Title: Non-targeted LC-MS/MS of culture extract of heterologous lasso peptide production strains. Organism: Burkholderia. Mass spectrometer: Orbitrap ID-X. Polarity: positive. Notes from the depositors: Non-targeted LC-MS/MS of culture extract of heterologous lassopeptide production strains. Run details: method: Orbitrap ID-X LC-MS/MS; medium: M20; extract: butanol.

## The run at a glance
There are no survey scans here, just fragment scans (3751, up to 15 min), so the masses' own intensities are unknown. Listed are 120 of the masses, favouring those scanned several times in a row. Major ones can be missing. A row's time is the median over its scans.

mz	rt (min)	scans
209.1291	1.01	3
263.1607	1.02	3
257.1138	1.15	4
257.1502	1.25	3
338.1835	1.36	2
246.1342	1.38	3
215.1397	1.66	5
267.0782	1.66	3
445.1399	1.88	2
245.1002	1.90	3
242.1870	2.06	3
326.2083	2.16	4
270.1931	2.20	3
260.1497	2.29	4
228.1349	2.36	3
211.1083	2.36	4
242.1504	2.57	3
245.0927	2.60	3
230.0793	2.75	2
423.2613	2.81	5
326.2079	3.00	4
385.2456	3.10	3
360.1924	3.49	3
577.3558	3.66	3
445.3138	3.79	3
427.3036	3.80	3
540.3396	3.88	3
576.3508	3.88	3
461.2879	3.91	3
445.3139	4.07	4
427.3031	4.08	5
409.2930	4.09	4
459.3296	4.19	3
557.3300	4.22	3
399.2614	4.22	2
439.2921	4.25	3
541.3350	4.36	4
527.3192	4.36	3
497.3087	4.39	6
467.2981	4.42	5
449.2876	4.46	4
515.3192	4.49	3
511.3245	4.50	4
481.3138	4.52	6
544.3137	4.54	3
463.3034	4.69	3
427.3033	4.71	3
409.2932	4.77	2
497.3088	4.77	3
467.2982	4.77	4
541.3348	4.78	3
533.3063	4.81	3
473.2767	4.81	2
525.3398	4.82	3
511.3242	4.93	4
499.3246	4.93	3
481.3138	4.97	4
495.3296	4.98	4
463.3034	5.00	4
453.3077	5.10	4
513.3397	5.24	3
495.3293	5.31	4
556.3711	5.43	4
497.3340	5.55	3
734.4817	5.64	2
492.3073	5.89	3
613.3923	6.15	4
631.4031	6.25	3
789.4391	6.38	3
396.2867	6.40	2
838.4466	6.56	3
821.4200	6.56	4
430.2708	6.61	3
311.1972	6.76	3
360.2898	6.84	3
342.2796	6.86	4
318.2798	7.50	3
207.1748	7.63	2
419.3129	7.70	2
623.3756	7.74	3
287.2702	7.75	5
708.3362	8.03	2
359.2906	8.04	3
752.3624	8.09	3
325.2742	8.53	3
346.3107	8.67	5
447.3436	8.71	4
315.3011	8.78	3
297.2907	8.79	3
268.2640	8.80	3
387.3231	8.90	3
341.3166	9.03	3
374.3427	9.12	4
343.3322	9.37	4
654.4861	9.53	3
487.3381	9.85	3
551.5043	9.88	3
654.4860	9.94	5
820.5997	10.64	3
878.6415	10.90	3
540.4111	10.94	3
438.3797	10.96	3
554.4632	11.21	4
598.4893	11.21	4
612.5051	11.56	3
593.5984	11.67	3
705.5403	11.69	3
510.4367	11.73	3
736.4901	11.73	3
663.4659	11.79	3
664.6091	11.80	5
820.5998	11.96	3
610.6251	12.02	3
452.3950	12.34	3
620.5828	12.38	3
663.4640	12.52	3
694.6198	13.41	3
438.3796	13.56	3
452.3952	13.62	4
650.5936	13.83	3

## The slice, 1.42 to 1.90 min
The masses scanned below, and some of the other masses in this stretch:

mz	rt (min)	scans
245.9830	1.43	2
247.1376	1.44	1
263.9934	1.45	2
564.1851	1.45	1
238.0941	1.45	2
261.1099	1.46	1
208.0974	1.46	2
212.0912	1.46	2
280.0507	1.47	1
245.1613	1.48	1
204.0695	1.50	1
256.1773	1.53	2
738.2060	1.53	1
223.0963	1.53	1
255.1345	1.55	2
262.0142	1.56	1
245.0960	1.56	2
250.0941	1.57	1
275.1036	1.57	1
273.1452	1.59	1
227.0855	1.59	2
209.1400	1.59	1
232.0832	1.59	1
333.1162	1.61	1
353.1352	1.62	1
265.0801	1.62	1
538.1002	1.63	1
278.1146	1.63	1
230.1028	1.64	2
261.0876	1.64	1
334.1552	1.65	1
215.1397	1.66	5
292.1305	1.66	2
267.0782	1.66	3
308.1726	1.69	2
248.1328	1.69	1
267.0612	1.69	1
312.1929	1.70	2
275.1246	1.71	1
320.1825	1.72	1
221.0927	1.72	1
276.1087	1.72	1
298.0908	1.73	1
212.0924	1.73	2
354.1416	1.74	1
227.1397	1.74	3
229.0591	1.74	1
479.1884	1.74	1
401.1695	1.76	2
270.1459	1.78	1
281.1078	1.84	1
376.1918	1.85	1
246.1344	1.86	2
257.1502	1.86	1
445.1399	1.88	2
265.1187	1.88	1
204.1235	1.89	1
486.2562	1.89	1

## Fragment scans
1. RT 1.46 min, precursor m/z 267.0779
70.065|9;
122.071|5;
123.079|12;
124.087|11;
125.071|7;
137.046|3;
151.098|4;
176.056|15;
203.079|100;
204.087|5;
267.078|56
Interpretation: Ion formula probably C15H11N2O3+. May be an in-source fragment. Much of the strong signal is not assigned to this ion.

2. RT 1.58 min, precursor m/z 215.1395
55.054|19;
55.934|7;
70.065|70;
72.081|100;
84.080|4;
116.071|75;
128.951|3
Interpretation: [M+H]+, C10H18N2O3, CC(C)C(N)C(=O)N1CCCC1C(=O)O, Valylproline [level 2]. Belongs to Organic acids and derivatives / Carboxylic acids and derivatives.
Peak assignments: 55.054 C4H7+ (C6H12N2O3 lost); 70.065 C4H8N+ pyrrolinium (proline/pyrrolidine immonium); 72.081 C4H10N+ valine immonium; 84.080 C5H10N+ (C5H9NO3 lost); 116.071 C5H10NO2+ (C5H9NO lost)

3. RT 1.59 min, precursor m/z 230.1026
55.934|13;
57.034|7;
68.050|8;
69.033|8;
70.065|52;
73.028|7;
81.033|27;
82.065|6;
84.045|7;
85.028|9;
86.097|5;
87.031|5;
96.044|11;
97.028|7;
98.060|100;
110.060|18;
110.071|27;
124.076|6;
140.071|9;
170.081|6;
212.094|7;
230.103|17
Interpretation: Ion formula probably C10H16NO5+. Confidence 0.82.
Peak assignments: 57.034 C3H5O+ (C7H11NO4 lost); 68.050 C4H6N+ (C6H10O5 lost); 69.033 C4H5O+ (C6H11NO4 lost); 70.065 C4H8N+ (C6H8O5 lost); 73.028 C3H5O2+ (C7H11NO3 lost); 81.033 C5H5O+ (C5H11NO4 lost); 82.065 C5H8N+ (C5H8O5 lost); 84.045 C4H6NO+ (C6H10O4 lost); 85.028 C4H5O2+ (C6H11NO3 lost); 86.097 C5H12N+ (C5H4O5 lost); 96.044 C5H6NO+ (C5H10O4 lost); 97.028 C5H5O2+ (C5H11NO3 lost); 98.060 C5H8NO+ (C5H8O4 lost); 110.060 C6H8NO+ (C4H8O4 lost); 124.076 C7H10NO+ (C3H6O4 lost); 140.071 C7H10NO2+ (C3H6O3 lost); 170.081 C8H12NO3+ (C2H4O2 lost); 230.103 C10H16NO5+ precursor

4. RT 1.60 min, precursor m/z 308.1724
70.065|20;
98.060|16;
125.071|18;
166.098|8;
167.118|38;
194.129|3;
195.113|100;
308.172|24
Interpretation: Ion C14H22N5O3+, likely [M+H]+ of C14H21N5O3; structure open. Confidence 0.77.
Peak assignments: 70.065 C4H8N+; 98.060 C5H8NO+; 125.071 C6H9N2O+ (C8H13N3O2 lost); 166.098 C8H12N3O+ (C6H10N2O2 lost); 167.118 C9H15N2O+ (C5H7N3O2 lost); 195.113 C10H15N2O2+ (C4H7N3O lost); 308.172 C14H22N5O3+ precursor

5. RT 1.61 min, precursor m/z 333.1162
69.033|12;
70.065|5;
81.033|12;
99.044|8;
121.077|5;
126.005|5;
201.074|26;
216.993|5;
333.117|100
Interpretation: Mass differences fit C5H8O4 to 201.074. Small ions: 99.044 C5H7O2+, 81.033 C5H5O+, 70.065 C4H8N+, 69.033 C4H5O+.

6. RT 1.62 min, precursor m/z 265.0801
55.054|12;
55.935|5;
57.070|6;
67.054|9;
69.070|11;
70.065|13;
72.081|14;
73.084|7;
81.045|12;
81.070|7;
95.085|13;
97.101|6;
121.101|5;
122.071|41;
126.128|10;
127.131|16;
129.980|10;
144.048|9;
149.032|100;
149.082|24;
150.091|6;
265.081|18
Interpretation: Ion formula probably C10H14N2NaO5+. The call may need more than this one scan. Confidence 0.80.
Ranked candidates for C10H14N2O5 [M+Na]+: Thymidine, Cc1cn(C2CC(O)C(CO)O2)c(=O)[nH]c1=O, p=0.49; Cc1cn(C2OCC(O)C2CO)c(=O)nc1O, p=0.03; not listed, p=0.48
Peak assignments: 55.054 C4H7+; 57.070 C4H9+; 67.054 C5H7+ (C5H7N2NaO5 lost); 69.070 C5H9+ (C5H5N2NaO5 lost); 70.065 C4H8N+ (C6H6NNaO5 lost); 72.081 C4H10N+ (C6H4NNaO5 lost); 81.045 C4H5N2+ (C6H9NaO5 lost); 81.070 C6H9+ (C4H5N2NaO5 lost); 95.085 C7H11+ (C3H3N2NaO5 lost); 97.101 C7H13+ (C3HN2NaO5 lost); 121.101 C9H13+ (CHN2NaO5 lost); 149.032 C5H6N2NaO2+ (C5H8O3 lost); 150.091 C9H12NO+ (CH2NNaO4 lost); 265.081 C10H14N2NaO5+ precursor

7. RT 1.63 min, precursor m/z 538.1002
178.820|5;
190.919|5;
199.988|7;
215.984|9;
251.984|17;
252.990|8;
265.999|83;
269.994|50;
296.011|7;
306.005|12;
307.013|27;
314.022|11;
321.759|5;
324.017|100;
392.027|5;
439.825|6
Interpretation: Ranked ion formulas (unconfirmed): C18H29KNO13S+ 0.27.

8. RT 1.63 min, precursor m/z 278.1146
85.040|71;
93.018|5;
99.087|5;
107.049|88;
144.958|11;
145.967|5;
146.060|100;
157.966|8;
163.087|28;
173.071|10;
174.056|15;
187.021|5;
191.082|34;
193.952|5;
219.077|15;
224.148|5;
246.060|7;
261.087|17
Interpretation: Ion C13H16N3O4+, likely [M+H]+ of C13H15N3O4; structure open. Confidence 0.80. Likely class: Carboxylic acids and derivatives.
Ranked candidates for C13H15N3O4 [M+H]+: NC(=O)CC1NC(=O)C(Cc2ccc(O)cc2)NC1=O (in silico), p=0.18; not listed, p=0.82
Peak assignments: 85.040 C3H5N2O+ (C10H11NO3 lost); 93.018 C2H5O4+ (C11H11N3 lost); 107.049 C7H7O+ (C6H9N3O3 lost); 146.060 C9H8NO+ (C4H8N2O3 lost); 163.087 C9H11N2O+ (C4H5NO3 lost); 173.071 C10H9N2O+ (C3H7NO3 lost); 174.056 C10H8NO2+ (C3H8N2O2 lost); 191.082 C10H11N2O2+ (C3H5NO2 lost); 219.077 C11H11N2O3+ (C2H5NO lost); 261.087 C13H13N2O4+ (NH3 lost)

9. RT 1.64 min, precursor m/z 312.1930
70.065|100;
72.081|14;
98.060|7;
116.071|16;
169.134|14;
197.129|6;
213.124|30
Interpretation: [M+H]+, C15H25N3O4, CC(C)C(N)C(=O)N1CCCC1C(=O)N1CCCC1C(=O)O, Val-pro-pro [level 2]. Belongs to Polypeptides.
Peak assignments: 70.065 C4H8N+ pyrrolinium (proline/pyrrolidine immonium); 72.081 C4H10N+ valine immonium; 116.071 C5H10NO2+ (C10H16N2O2 lost); 169.134 C9H17N2O+ (C6H9NO3 lost); 197.129 C10H17N2O2+ (C5H9NO2 lost); 213.124 C10H17N2O3+ (C5H9NO lost)

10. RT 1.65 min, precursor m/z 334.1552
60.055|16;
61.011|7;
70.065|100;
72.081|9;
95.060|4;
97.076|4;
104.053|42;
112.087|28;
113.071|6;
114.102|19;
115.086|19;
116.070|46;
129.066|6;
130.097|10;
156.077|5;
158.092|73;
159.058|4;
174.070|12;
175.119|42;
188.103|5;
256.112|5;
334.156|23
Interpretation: Ion C12H24N5O4S+, likely [M+H]+ of C12H23N5O4S; structure open. Confidence 0.99. Likely class: Carboxylic acids and derivatives.
Peak assignments: 61.011 C2H5S+; 70.065 C4H8N+; 72.081 C4H10N+; 95.060 C5H7N2+; 104.053 C4H10NS+; 112.087 C5H10N3+; 113.071 C5H9N2O+; 114.102 C5H12N3+; 115.086 C5H11N2O+; 116.070 C5H10NO2+; 129.066 C5H9N2O2+; 130.097 C5H12N3O+; 156.077 C6H10N3O2+ (C6H14N2O2S lost); 158.092 C6H12N3O2+ (C6H12N2O2S lost); 159.058 C6H11N2OS+ (C6H13N3O3 lost); 174.070 C6H12N3OS+ (C6H12N2O3 lost); 175.119 C6H15N4O2+ (C6H9NO2S lost); 188.103 C7H14N3O3+ (C5H10N2OS lost); 256.112 C11H18N3O2S+ (CH6N2O2 lost); 334.156 C12H24N5O4S+ precursor

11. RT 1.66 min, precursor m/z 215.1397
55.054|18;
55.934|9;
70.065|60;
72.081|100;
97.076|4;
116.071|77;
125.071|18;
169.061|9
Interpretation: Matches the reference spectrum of Valylproline. Formula C10H18N2O3, ion [M+H]+, structure CC(C)C(N)C(=O)N1CCCC1C(=O)O. Belongs to Organic acids and derivatives > Carboxylic acids and derivatives.
Peak assignments: 55.054 C4H7+ (C6H12N2O3 lost); 70.065 C4H8N+ pyrrolinium (proline/pyrrolidine immonium); 72.081 C4H10N+ valine immonium; 116.071 C5H10NO2+ (C5H9NO lost); 125.071 C6H9N2O+ (C4H10O2 lost)

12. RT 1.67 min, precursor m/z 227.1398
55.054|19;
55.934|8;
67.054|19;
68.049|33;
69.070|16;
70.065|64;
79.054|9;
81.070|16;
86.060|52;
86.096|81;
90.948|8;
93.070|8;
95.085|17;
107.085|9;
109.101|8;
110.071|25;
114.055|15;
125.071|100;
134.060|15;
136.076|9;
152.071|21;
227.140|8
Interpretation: Ion formula probably C11H19N2O3+. Confidence 0.84.
Peak assignments: 55.054 C4H7+ (C7H12N2O3 lost); 67.054 C5H7+ (C6H12N2O3 lost); 68.049 C4H6N+ (C7H13NO3 lost); 69.070 C5H9+ (C6H10N2O3 lost); 70.065 C4H8N+ (C7H11NO3 lost); 79.054 C6H7+ (C5H12N2O3 lost); 81.070 C6H9+ (C5H10N2O3 lost); 86.060 C4H8NO+ (C7H11NO2 lost); 86.096 C5H12N+ (C6H7NO3 lost); 93.070 C7H9+ (C4H10N2O3 lost); 95.085 C7H11+ (C4H8N2O3 lost); 107.085 C8H11+ (C3H8N2O3 lost); 109.101 C8H13+ (C3H6N2O3 lost); 114.055 C5H8NO2+ (C6H11NO lost); 125.071 C6H9N2O+ (C5H10O2 lost); 134.060 C8H8NO+; 136.076 C8H10NO+ (C3H9NO2 lost); 152.071 C8H10NO2+ (C3H9NO lost); 227.140 C11H19N2O3+ precursor

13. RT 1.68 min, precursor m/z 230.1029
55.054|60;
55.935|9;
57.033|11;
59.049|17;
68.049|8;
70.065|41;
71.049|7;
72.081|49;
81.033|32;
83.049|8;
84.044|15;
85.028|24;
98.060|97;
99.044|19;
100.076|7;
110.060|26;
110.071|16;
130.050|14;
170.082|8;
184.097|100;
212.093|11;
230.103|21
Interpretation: Ion formula C10H16NO5+; adduct and structure open. Confidence 0.99.
Peak assignments: 55.054 C4H7+ (C6H9NO5 lost); 57.033 C3H5O+ (C7H11NO4 lost); 59.049 C3H7O+ (C7H9NO4 lost); 68.049 C4H6N+ (C6H10O5 lost); 70.065 C4H8N+ (C6H8O5 lost); 71.049 C4H7O+ (C6H9NO4 lost); 72.081 C4H10N+ (C6H6O5 lost); 81.033 C5H5O+ (C5H11NO4 lost); 83.049 C5H7O+ (C5H9NO4 lost); 84.044 C4H6NO+ (C6H10O4 lost); 85.028 C4H5O2+ (C6H11NO3 lost); 98.060 C5H8NO+ (C5H8O4 lost); 99.044 C5H7O2+ (C5H9NO3 lost); 100.076 C5H10NO+ (C5H6O4 lost); 110.060 C6H8NO+ (C4H8O4 lost); 130.050 C5H8NO3+ (C5H8O2 lost); 170.082 C8H12NO3+ (C2H4O2 lost); 184.097 C9H14NO3+ (CH2O2 lost); 212.093 C10H14NO4+ (H2O lost); 230.103 C10H16NO5+ precursor

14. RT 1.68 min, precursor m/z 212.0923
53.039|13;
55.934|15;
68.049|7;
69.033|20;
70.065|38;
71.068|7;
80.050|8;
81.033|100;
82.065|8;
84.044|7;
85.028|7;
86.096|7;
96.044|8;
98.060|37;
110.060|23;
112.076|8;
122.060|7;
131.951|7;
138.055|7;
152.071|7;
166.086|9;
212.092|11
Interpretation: Ion formula C10H14NO4+; adduct and structure open. Confidence 0.99.
Peak assignments: 53.039 C4H5+ (C6H9NO4 lost); 68.049 C4H6N+ (C6H8O4 lost); 69.033 C4H5O+ (C6H9NO3 lost); 70.065 C4H8N+ (C6H6O4 lost); 80.050 C5H6N+ (C5H8O4 lost); 81.033 C5H5O+ (C5H9NO3 lost); 82.065 C5H8N+ (C5H6O4 lost); 84.044 C4H6NO+ (C6H8O3 lost); 85.028 C4H5O2+ (C6H9NO2 lost); 96.044 C5H6NO+ (C5H8O3 lost); 98.060 C5H8NO+ (C5H6O3 lost); 110.060 C6H8NO+ (C4H6O3 lost); 112.076 C6H10NO+ (C4H4O3 lost); 122.060 C7H8NO+ (C3H6O3 lost); 138.055 C7H8NO2+ (C3H6O2 lost); 152.071 C8H10NO2+ (C2H4O2 lost); 166.086 C9H12NO2+ (CH2O2 lost); 212.092 C10H14NO4+ precursor

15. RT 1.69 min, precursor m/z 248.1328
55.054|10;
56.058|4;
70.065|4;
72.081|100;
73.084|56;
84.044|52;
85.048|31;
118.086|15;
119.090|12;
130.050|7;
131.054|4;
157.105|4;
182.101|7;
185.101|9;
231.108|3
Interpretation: [M+H]+ of C10H18N2O5; best candidate, uncertain: gamma-glutamylvaline, CC(C)C(NC(=O)CCC(N)C(=O)O)C(=O)O. Confidence 0.65. Likely class: Carboxylic acids and derivatives. What was isolated is the M+1 isotope of that ion.

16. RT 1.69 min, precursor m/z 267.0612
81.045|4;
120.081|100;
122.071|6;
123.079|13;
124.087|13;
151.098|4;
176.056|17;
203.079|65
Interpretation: Unassigned.

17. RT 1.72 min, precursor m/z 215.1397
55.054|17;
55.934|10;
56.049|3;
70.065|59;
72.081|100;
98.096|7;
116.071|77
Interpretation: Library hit: Valylproline; C10H18N2O3; [M+H]+; CC(C)C(N)C(=O)N1CCCC1C(=O)O. (Organic acids and derivatives > Carboxylic acids and derivatives).
Peak assignments: 55.054 C4H7+ (C6H12N2O3 lost); 70.065 C4H8N+ pyrrolinium (proline/pyrrolidine immonium); 72.081 C4H10N+ valine immonium; 116.071 C5H10NO2+ (C5H9NO lost)

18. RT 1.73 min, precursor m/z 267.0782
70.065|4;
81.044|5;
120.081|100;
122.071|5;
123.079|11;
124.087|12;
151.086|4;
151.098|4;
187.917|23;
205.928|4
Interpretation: Tentatively Cyclo(L-Pro-OMet), C[S+]([O-])CCC1NC(=O)C2CCCN2C1=O or a related isomer (C10H16N2O3S, [M+Na]+). Confidence 0.51. Likely class: Carboxylic acids and derivatives. This ion alone may not settle the call.
Peak assignments: 70.065 C4H8N+ (C6H8NNaO3S lost); 81.044 C4H5N2+ (C6H11NaO3S lost); 120.081 C8H10N+ (C2H6NNaO3S lost); 151.086 C8H11N2O+ (C2H5NaO2S lost)

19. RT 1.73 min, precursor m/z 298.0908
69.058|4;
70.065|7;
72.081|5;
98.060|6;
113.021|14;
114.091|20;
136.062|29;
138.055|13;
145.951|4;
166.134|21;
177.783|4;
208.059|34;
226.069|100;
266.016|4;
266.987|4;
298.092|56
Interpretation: Ion C11H17NNaO7+, likely [M+Na]+ of C11H17NO7; structure open. Confidence 0.93.
Ranked candidates for C11H17NO7 [M+Na]+: CC(O)=NC1C2OCC(O2)C(O)C1OC(C)C(=O)O, p=0.48; CC(=O)NC1C2COC(O2)C(O)C1OC(C)C(=O)O, p=0.05; not listed, p=0.47
Peak assignments: 70.065 C4H8N+; 72.081 C4H10N+; 98.060 C5H8NO+; 113.021 C3H6NaO3+ (C8H11NO4 lost); 114.091 C6H12NO+ (C5H5NaO6 lost); 138.055 C7H8NO2+ (C4H9NaO5 lost); 208.059 C8H11NNaO4+ (C3H6O3 lost); 226.069 C8H13NNaO5+ (C3H4O2 lost); 298.092 C11H17NNaO7+ precursor

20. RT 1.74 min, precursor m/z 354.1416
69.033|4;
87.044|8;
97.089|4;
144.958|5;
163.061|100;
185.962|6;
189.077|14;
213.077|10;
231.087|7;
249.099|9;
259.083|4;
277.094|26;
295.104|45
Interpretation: Ion formula probably C14H20N5O6+. Confidence 0.64.
Peak assignments: 69.033 C4H5O+; 87.044 C4H7O2+; 163.061 C7H7N4O+ (C7H13NO5 lost); 189.077 C9H9N4O+ (C5H11NO5 lost); 213.077 C11H9N4O+; 249.099 C11H13N4O3+ (C3H7NO3 lost); 277.094 C12H13N4O4+ (C2H7NO2 lost); 295.104 C12H15N4O5+ (C2H5NO lost)

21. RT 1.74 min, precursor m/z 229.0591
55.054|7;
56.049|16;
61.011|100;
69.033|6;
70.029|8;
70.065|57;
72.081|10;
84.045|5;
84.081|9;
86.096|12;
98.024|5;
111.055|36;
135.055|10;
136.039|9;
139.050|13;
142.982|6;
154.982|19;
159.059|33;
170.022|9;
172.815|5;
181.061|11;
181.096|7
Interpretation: Small ions: 139.050 C6H7N2O2+, 111.055 C5H7N2O+, 98.024 C4H4NO2+, 84.045 C4H6NO+, 72.081 C4H10N+, 70.065 C4H8N+, 70.029 C3H4NO+, 56.049 C3H6N+, 55.054 C4H7+.

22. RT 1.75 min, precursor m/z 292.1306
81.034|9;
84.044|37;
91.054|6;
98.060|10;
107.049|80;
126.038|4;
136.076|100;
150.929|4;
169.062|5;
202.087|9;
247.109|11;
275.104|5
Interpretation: Ion formula C14H18N3O4+; adduct and structure open. Confidence 1.00. Likely class: Carboxylic acids and derivatives.
Ranked candidates for C14H17N3O4 [M+H]+: NC(=O)CCC1NC(=O)C(Cc2ccc(O)cc2)NC1=O (in silico), p=0.12; not listed, p=0.88
Peak assignments: 81.034 C5H5O+; 84.044 C4H6NO+; 91.054 C7H7+; 98.060 C5H8NO+ (C9H10N2O3 lost); 107.049 C7H7O+ (C7H11N3O3 lost); 136.076 C8H10NO+ (C6H8N2O3 lost); 169.062 C7H9N2O3+ (C7H9NO lost); 202.087 C12H12NO2+ (C2H6N2O2 lost); 247.109 C13H15N2O3+ (CH3NO lost)

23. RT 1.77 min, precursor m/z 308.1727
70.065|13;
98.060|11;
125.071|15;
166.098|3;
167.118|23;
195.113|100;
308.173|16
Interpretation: Ion C14H22N5O3+, likely [M+H]+ of C14H21N5O3; structure open. Confidence 0.80.
Peak assignments: 70.065 C4H8N+; 98.060 C5H8NO+; 125.071 C6H9N2O+ (C8H13N3O2 lost); 167.118 C9H15N2O+ (C5H7N3O2 lost); 195.113 C10H15N2O2+ (C4H7N3O lost); 308.173 C14H22N5O3+ precursor

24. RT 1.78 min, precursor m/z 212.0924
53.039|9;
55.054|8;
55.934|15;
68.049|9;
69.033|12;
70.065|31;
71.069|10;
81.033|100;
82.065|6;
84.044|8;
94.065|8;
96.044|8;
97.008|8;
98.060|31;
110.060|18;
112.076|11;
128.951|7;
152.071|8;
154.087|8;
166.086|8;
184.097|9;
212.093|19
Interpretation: Ion formula C10H14NO4+; adduct and structure open. Confidence 0.99.
Peak assignments: 53.039 C4H5+ (C6H9NO4 lost); 55.054 C4H7+ (C6H7NO4 lost); 68.049 C4H6N+ (C6H8O4 lost); 69.033 C4H5O+ (C6H9NO3 lost); 70.065 C4H8N+ (C6H6O4 lost); 81.033 C5H5O+ (C5H9NO3 lost); 82.065 C5H8N+ (C5H6O4 lost); 84.044 C4H6NO+ (C6H8O3 lost); 94.065 C6H8N+ (C4H6O4 lost); 96.044 C5H6NO+ (C5H8O3 lost); 98.060 C5H8NO+ (C5H6O3 lost); 110.060 C6H8NO+ (C4H6O3 lost); 112.076 C6H10NO+ (C4H4O3 lost); 152.071 C8H10NO2+ (C2H4O2 lost); 154.087 C8H12NO2+ (C2H2O2 lost); 166.086 C9H12NO2+ (CH2O2 lost); 184.097 C9H14NO3+ (CO lost); 212.093 C10H14NO4+ precursor

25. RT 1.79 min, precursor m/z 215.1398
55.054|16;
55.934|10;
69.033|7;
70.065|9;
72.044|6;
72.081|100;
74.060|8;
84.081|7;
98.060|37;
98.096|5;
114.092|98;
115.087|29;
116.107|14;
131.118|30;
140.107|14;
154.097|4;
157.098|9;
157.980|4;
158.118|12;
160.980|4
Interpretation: Ion C10H19N2O3+, likely [M+H]+ of C10H18N2O3; structure open. Confidence 0.72. Likely class: Carboxylic acids and derivatives.
Ranked candidates for C10H18N2O3 [M+H]+: 2-methoxy-N-[3-oxo-3-(pyrrolidin-1-yl)propyl]acetamide, COCC(=O)NCCC(=O)N1CCCC1, p=0.12; not listed, p=0.88
Peak assignments: 55.054 C4H7+ (C6H12N2O3 lost); 69.033 C4H5O+ (C6H14N2O2 lost); 70.065 C4H8N+ (C6H11NO3 lost); 72.044 C3H6NO+ (C7H13NO2 lost); 72.081 C4H10N+ (C6H9NO3 lost); 74.060 C3H8NO+ (C7H11NO2 lost); 84.081 C5H10N+ (C5H9NO3 lost); 98.060 C5H8NO+ (C5H11NO2 lost); 98.096 C6H12N+ (C4H7NO3 lost); 114.092 C6H12NO+ (C4H7NO2 lost); 115.087 C5H11N2O+ (C5H8O2 lost); 116.107 C6H14NO+ (C4H5NO2 lost); 131.118 C6H15N2O+ (C4H4O2 lost); 140.107 C8H14NO+ (C2H5NO2 lost); 157.098 C7H13N2O2+ (C3H6O lost); 158.118 C8H16NO2+ (C2H3NO lost)

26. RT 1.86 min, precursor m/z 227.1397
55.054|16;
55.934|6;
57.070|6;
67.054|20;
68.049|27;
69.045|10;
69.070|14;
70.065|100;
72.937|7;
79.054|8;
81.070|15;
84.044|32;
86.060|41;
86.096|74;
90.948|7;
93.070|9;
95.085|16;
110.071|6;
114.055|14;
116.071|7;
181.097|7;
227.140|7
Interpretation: Ion C11H19N2O3+, likely [M+H]+ of C11H18N2O3; structure open. Confidence 0.93. Likely class: Carboxylic acids and derivatives.
Ranked candidates for C11H18N2O3 [M+H]+: CC(C)CC1NC(=O)C2C(O)CCN2C1=O, p=0.07; cyclo(2-Hydroxy-Pro-Leu), CC(C)CC1NC(=O)C2(O)CCCN2C1=O, p=0.07; not listed, p=0.86
Peak assignments: 55.054 C4H7+ (C7H12N2O3 lost); 57.070 C4H9+ (C7H10N2O3 lost); 67.054 C5H7+ (C6H12N2O3 lost); 68.049 C4H6N+ (C7H13NO3 lost); 69.045 C3H5N2+ (C8H14O3 lost); 69.070 C5H9+ (C6H10N2O3 lost); 70.065 C4H8N+ (C7H11NO3 lost); 79.054 C6H7+ (C5H12N2O3 lost); 81.070 C6H9+ (C5H10N2O3 lost); 84.044 C4H6NO+ (C7H13NO2 lost); 86.060 C4H8NO+ (C7H11NO2 lost); 86.096 C5H12N+ (C6H7NO3 lost); 93.070 C7H9+ (C4H10N2O3 lost); 95.085 C7H11+ (C4H8N2O3 lost); 114.055 C5H8NO2+ (C6H11NO lost); 116.071 C5H10NO2+ (C6H9NO lost); 181.097 C9H13N2O2+ (C2H6O lost); 227.140 C11H19N2O3+ precursor

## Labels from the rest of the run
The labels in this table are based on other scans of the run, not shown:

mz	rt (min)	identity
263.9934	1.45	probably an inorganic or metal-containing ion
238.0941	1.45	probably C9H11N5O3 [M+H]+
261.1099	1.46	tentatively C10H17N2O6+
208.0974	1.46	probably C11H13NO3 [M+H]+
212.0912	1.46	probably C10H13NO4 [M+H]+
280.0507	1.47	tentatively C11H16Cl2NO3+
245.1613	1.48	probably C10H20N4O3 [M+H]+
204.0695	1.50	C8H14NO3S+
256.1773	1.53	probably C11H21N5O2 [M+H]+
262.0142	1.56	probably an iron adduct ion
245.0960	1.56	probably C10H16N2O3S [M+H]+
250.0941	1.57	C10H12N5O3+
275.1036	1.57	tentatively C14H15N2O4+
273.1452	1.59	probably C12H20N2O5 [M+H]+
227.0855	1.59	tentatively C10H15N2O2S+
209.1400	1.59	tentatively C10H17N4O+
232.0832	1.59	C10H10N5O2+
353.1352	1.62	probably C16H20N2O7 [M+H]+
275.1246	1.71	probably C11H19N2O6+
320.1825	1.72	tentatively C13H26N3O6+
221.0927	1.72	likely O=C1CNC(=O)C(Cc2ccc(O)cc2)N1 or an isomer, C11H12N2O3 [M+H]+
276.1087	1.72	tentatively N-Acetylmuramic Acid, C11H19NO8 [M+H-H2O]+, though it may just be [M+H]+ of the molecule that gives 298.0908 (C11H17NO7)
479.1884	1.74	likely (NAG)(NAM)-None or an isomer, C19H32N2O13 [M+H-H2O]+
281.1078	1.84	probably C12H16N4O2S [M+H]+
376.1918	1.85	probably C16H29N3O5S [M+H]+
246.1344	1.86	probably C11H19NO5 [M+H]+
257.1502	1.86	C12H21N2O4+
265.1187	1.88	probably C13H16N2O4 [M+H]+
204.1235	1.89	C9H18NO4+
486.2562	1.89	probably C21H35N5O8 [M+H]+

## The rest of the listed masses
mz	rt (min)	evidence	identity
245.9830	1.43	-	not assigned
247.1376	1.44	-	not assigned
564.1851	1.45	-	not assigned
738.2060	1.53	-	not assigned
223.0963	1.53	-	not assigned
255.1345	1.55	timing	probably [M+H-H2O]+ of the molecule that gives 273.1452 (C12H20N2O5)
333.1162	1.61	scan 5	not assigned
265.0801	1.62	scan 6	tentatively C10H14N2NaO5+
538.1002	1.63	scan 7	not assigned
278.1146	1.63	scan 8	probably C13H15N3O4 [M+H]+
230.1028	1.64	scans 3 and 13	tentatively C10H16NO5+
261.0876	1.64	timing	probably [M+H-NH3]+ of the molecule that gives 278.1146 (C13H15N3O4)
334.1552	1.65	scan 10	probably C12H23N5O4S [M+H]+
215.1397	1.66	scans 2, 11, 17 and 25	putatively Valylproline, C10H18N2O3 [M+H]+
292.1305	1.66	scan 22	C14H18N3O4+
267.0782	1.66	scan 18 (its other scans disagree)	tentatively Cyclo(L-Pro-OMet) or an isomer, C10H16N2O3S [M+Na]+
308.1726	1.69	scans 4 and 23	probably C14H21N5O3 [M+H]+
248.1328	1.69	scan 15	perhaps an isotope peak of C10H19N2O5+
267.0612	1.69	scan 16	not assigned
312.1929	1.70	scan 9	putatively Val-pro-pro, C15H25N3O4 [M+H]+
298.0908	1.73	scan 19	probably C11H17NO7 [M+Na]+
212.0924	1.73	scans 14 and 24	C10H14NO4+
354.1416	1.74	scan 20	tentatively C14H20N5O6+
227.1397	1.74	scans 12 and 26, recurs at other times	probably C11H18N2O3 [M+H]+ (perhaps background, or a peak's tail)
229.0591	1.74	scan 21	not assigned
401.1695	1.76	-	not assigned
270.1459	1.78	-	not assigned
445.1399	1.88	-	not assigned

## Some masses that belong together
- At 1.59 min, 2 masses probably come from one molecule, C12H20N2O5: 273.1452 [M+H]+ and 255.1345 [M+H-H2O]+.
- At 1.63 min, 2 masses probably come from one molecule, C13H15N3O4: 278.1146 [M+H]+ and 261.0876 [M+H-NH3]+.